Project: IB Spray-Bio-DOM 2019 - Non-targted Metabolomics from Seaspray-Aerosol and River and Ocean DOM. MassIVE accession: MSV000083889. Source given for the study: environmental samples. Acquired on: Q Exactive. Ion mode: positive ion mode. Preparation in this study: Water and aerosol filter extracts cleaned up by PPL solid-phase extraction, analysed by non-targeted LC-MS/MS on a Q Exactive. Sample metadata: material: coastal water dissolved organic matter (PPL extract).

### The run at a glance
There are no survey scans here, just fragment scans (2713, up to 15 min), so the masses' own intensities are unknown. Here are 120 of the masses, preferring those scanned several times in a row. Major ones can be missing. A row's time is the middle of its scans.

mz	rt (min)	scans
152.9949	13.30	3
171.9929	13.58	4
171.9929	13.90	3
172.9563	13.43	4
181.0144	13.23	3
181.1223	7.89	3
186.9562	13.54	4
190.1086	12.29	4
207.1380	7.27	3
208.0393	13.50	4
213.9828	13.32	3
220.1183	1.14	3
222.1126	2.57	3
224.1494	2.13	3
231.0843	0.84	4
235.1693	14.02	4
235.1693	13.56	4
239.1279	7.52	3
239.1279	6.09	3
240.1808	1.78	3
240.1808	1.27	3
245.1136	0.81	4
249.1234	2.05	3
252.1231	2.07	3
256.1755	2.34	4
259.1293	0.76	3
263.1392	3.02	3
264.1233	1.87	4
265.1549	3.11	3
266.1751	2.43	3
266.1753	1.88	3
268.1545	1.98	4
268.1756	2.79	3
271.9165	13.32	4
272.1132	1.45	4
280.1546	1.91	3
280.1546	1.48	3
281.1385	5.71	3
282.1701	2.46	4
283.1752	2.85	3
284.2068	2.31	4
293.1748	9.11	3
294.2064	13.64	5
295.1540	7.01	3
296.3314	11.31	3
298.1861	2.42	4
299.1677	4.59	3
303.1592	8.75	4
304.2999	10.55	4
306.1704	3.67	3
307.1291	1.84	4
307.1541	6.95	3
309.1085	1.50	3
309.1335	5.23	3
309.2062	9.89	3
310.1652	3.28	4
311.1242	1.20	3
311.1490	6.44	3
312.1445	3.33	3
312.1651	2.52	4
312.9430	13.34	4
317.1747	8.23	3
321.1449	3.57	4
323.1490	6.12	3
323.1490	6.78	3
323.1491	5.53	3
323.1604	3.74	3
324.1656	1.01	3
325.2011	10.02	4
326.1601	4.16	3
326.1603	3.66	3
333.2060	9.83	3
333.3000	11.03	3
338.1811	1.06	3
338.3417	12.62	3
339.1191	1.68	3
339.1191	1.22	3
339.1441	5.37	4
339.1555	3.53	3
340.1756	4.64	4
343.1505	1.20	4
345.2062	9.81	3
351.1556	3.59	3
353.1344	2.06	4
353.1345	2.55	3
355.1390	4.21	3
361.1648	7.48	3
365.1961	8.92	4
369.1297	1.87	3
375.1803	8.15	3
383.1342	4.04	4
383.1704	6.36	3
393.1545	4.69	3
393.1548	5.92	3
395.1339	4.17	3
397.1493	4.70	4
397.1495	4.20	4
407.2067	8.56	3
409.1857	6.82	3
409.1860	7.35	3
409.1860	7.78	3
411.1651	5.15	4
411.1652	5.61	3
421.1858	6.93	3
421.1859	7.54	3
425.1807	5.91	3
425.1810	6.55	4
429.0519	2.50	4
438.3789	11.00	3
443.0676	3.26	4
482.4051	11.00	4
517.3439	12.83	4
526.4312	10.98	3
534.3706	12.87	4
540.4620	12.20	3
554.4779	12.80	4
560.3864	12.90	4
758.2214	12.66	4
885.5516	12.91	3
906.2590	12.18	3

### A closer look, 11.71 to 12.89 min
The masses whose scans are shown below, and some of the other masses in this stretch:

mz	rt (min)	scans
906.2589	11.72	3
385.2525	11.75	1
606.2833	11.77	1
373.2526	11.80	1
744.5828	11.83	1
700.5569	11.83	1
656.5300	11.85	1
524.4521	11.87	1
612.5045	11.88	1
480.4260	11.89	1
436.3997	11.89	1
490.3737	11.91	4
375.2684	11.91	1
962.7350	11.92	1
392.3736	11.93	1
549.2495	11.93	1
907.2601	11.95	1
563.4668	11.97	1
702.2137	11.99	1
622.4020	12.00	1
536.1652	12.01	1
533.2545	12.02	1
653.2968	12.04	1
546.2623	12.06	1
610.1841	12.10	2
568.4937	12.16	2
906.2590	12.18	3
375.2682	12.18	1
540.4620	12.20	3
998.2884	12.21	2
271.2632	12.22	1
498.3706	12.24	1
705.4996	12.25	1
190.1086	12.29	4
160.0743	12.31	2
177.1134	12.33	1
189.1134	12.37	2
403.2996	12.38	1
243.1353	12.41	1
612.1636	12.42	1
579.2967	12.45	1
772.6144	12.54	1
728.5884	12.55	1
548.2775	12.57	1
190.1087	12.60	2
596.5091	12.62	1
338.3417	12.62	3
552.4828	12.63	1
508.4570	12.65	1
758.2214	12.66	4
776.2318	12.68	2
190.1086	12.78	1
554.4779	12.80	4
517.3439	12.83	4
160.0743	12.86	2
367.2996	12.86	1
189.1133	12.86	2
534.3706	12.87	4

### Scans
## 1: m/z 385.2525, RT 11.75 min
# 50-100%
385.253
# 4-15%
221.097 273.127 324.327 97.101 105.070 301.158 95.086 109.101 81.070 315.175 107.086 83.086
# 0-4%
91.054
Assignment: Small ions: 109.101 C8H13+, 105.070 C8H9+, 97.101 C7H13+, 95.086 C7H11+, 81.070 C6H9+. No confident formula. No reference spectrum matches.

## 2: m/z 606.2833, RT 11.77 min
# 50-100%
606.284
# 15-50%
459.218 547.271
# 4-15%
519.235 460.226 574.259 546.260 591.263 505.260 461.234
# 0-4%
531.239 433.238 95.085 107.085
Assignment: Mass differences fit CH4O to 574.259, C6H10O4 to 460.226. Small ions: 107.085 C8H11+, 95.085 C7H11+. No confident formula. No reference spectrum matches.

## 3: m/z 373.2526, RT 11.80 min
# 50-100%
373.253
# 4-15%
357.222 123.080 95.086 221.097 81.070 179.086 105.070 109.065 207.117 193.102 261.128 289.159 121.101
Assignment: Small ions: 123.080 C8H11O+, 109.065 C7H9O+, 105.070 C8H9+, 95.086 C7H11+, 81.070 C6H9+. Candidate ion formulas, none certain: C27H33O+, score 0.78. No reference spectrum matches.

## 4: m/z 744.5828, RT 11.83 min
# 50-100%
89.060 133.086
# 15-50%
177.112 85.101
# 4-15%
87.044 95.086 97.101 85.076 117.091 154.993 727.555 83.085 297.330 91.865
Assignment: Tentatively CCCCCCCCCCCCCCCCOCCOCCOCCOCCOCCOCCOCCOCCOCCOCCOCCO or a related isomer (C38H78O12, [M+NH4]+). Class: Organooxygen compounds.

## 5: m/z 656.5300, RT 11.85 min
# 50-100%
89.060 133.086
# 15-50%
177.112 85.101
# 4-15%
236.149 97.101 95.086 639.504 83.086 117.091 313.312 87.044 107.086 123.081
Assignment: Tentatively CCCCCCCCCCCCCCCCOCCOCCOCCOCCOCCOCCOCCOCCOCCO or a related isomer (C34H70O10, [M+NH4]+).

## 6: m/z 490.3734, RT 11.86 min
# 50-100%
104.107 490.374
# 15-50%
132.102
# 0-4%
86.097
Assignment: [M+H]+ of C26H51NO7; probably LDGCC 16:0, CCCCCCCCCCCCCCCC(=O)OCC(O)COC(OCC[N+](C)(C)C)C(=O)[O-] or a near isomer.

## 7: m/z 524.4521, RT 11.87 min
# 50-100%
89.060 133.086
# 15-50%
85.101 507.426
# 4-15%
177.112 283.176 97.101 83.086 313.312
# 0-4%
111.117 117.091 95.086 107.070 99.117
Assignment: Mass differences fit NH3 to 507.426. Tentatively CCCCCCCCCCCCCCCCOCCOCCOCCOCCOCCOCCO or a related isomer (C28H58O7, [M+NH4]+).

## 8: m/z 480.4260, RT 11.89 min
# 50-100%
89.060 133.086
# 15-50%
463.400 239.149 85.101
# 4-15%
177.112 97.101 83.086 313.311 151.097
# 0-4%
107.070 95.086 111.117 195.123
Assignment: Mass differences fit NH3 to 463.400. Tentatively 2-[2-[2-[2-(2-hexadecoxyethoxy)ethoxy]ethoxy]ethoxy]ethanol, CCCCCCCCCCCCCCCCOCCOCCOCCOCCOCCO or a related isomer (C26H54O6, [M+NH4]+).

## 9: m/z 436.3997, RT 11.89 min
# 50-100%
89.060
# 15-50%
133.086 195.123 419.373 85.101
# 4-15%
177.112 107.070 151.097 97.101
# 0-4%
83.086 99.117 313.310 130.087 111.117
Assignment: Mass differences fit NH3 to 419.373. [M+NH4]+ of C24H50O5; probably 2-[2-[2-(2-hexadecoxyethoxy)ethoxy]ethoxy]ethanol, CCCCCCCCCCCCCCCCOCCOCCOCCOCCO or a near isomer.

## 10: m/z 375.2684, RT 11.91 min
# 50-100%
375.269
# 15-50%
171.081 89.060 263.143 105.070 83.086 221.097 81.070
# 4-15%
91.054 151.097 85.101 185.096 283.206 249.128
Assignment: Small ions: 105.070 C8H9+, 91.054 C7H7+, 89.060 C4H9O2+, 83.086 C6H11+, 81.070 C6H9+. Possible markers: 91.054 (benzyl or tropylium), 89.060 (polyethylene glycol unit). No confident formula. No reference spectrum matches.

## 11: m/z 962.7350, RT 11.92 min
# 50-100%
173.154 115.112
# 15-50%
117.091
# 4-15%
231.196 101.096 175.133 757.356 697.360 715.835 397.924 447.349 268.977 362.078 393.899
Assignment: Tentative composition C49H104NO16+.
Possible structures for C49H100O16 [M+NH4]+ (probability):
CCCCOCC(C)OCC(C)OCC(C)OCC(C)OCC(C)OCC(C)OCC(C)OCC(C)OCC(C)OCC(C)OCC(C)OCC(C)OCC(C)OCC(C)OCC(C)O (in silico) 13%
something else 87%

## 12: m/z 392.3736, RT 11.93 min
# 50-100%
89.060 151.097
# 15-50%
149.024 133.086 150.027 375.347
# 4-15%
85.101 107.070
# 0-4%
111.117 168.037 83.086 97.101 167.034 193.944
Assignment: Mass differences fit NH3 to 375.347. Tentatively 2-[2-(2-hexadecoxyethoxy)ethoxy]ethanol, CCCCCCCCCCCCCCCCOCCOCCOCCO or a related isomer (C22H46O4, [M+NH4]+).

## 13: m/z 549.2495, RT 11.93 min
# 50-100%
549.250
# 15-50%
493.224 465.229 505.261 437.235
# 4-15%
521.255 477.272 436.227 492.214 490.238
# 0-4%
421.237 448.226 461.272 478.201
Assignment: Mass differences fit CO to 521.255, CO2 to 505.261. No confident formula. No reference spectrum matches.

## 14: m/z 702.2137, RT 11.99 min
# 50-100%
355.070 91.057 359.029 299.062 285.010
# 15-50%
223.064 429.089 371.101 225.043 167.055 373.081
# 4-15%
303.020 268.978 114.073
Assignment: Likely siloxane background ion.

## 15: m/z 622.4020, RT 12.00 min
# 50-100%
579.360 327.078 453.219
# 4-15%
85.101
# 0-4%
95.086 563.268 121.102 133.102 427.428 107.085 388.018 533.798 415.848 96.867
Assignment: Small ions: 85.101 C6H13+. Candidate ion formulas, none certain: C38H57NO4P+, score 0.31. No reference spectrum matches.

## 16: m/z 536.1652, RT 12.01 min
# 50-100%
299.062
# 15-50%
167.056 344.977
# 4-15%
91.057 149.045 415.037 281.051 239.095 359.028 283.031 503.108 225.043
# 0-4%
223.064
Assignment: Likely siloxane background ion.

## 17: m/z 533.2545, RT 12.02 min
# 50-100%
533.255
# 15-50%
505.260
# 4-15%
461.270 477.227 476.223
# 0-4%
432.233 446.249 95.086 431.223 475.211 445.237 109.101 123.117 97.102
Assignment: Mass differences fit CO to 505.260. Ion C33H33N4O3+, likely [M+H]+ of C33H32N4O3; structure open.

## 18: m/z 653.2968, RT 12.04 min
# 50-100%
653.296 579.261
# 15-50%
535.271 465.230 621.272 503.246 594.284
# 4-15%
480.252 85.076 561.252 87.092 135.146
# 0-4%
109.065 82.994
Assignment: Ion C37H41N4O7+, likely [M+H]+ of C37H40N4O7; structure open.
Possible structures for C37H40N4O7 [M+H]+ (probability):
C=Cc1c(C)c2cc3nc(c4c5nc(cc6[nH]c(cc1[nH]2)c(C)c6CC)C(C)=C5C(=O)OC4(OC)C(=O)OC)C(CCC(=O)OC)C3C 30%
C=Cc1c2[nH]c(c1C)C=C1N=C(C(=C(O)C(=O)OC)C3=NC(=CC4=NC(=C2)C(C)=C4CC)C(C)=C3C(=O)OC)C(CCC(=O)OC)C1C 24%
CCC1=C(C=O)c2cc3[nH]c(cc4nc(c5c6[nH]c(cc1n2)c(C)c6C(=O)C5(OC)C(=O)OC)C(CCC(=O)OC)C4C)c(C)c3CC (in silico) 3%
something else 43%

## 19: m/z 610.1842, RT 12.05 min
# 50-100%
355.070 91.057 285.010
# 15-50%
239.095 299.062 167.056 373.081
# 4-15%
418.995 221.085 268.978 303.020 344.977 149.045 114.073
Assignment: Likely siloxane background ion.

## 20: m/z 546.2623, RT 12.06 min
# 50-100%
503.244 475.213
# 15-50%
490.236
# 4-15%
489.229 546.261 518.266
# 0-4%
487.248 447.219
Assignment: Candidate ion formulas, none certain: C29H41NO7P+, score 0.18. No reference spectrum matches.

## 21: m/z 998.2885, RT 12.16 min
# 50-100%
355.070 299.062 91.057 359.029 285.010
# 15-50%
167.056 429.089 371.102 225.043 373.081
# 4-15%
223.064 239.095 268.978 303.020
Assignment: Likely siloxane background ion.

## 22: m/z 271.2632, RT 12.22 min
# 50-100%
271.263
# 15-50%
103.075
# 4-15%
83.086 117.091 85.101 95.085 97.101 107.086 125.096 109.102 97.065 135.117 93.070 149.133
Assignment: Ion C17H35O2+, likely [M+H]+ of C17H34O2; structure open.
Possible structures for C17H34O2 [M+H]+ (probability):
Methyl hexadecanoate, CCCCCCCCCCCCCCCC(=O)OC 18%
something else 82%

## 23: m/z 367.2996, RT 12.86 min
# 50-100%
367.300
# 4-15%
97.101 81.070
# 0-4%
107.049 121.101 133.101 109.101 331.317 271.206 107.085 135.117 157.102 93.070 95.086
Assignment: Ion formula C26H39O+; adduct and structure open.
Possible structures for C26H38O [M+H]+ (probability):
CC(C)C=CC(C)C1CCC2C3C=CC4=CC(=O)CCC4(C)C3CCC12C 22%
CC(C)C=CC(C)C1CCC2C3C(=O)C=C4C=CCCC4(C)C3CCC12C (in silico) 7%
something else 71%

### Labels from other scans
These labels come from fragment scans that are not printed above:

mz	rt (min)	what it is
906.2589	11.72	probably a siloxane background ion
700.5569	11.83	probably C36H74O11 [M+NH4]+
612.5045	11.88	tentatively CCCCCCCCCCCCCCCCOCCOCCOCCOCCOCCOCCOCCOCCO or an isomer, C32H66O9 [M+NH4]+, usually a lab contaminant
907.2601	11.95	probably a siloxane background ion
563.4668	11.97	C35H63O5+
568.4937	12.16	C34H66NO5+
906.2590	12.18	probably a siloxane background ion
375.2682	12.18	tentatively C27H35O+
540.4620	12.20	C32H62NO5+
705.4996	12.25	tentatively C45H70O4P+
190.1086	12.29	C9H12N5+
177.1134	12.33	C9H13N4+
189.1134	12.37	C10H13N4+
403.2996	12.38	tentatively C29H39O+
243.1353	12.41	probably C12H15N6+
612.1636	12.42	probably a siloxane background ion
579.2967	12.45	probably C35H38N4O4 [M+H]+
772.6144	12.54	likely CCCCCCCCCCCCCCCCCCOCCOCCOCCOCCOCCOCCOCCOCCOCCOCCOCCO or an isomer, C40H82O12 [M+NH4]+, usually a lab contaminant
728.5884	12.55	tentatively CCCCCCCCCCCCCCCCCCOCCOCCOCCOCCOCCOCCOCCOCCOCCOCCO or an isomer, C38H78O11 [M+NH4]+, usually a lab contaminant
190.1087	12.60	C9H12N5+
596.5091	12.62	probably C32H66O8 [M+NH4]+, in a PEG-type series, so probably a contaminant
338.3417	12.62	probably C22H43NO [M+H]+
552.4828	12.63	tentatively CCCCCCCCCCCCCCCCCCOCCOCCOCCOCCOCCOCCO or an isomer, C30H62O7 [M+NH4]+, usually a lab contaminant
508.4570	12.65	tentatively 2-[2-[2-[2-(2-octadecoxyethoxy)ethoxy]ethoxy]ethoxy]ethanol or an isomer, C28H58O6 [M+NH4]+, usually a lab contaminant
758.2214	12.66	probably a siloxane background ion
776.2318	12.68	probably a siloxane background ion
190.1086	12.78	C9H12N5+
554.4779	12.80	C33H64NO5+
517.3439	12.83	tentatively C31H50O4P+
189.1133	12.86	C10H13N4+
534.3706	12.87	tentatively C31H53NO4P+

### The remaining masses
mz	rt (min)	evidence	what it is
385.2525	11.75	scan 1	not assigned
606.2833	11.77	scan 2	not assigned
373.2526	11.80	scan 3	not assigned
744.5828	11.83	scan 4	tentatively CCCCCCCCCCCCCCCCOCCOCCOCCOCCOCCOCCOCCOCCOCCOCCOCCO or an isomer, C38H78O12 [M+NH4]+, usually a lab contaminant
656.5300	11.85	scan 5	tentatively CCCCCCCCCCCCCCCCOCCOCCOCCOCCOCCOCCOCCOCCOCCO or an isomer, C34H70O10 [M+NH4]+, usually a lab contaminant
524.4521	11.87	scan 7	tentatively CCCCCCCCCCCCCCCCOCCOCCOCCOCCOCCOCCO or an isomer, C28H58O7 [M+NH4]+, usually a lab contaminant
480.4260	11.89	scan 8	tentatively 2-[2-[2-[2-(2-hexadecoxyethoxy)ethoxy]ethoxy]ethoxy]ethanol or an isomer, C26H54O6 [M+NH4]+, usually a lab contaminant
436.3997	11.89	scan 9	likely 2-[2-[2-(2-hexadecoxyethoxy)ethoxy]ethoxy]ethanol or an isomer, C24H50O5 [M+NH4]+, usually a lab contaminant
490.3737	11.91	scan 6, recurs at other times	likely LDGCC 16:0 or an isomer, C26H51NO7 [M+H]+ (perhaps background, or a peak's tail)
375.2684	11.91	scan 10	not assigned
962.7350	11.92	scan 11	tentatively C49H104NO16+
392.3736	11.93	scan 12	tentatively 2-[2-(2-hexadecoxyethoxy)ethoxy]ethanol or an isomer, C22H46O4 [M+NH4]+, usually a lab contaminant
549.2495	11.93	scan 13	not assigned
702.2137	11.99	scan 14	probably a siloxane background ion
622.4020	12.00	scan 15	not assigned
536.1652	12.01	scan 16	probably a siloxane background ion
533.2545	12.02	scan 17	probably C33H32N4O3 [M+H]+
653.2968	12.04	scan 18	probably C37H40N4O7 [M+H]+
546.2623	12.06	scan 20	not assigned
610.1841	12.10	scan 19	probably a siloxane background ion
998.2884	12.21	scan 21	probably a siloxane background ion
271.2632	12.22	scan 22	probably C17H34O2 [M+H]+
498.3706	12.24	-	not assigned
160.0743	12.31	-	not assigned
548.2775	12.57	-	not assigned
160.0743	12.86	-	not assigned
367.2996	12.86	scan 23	C26H39O+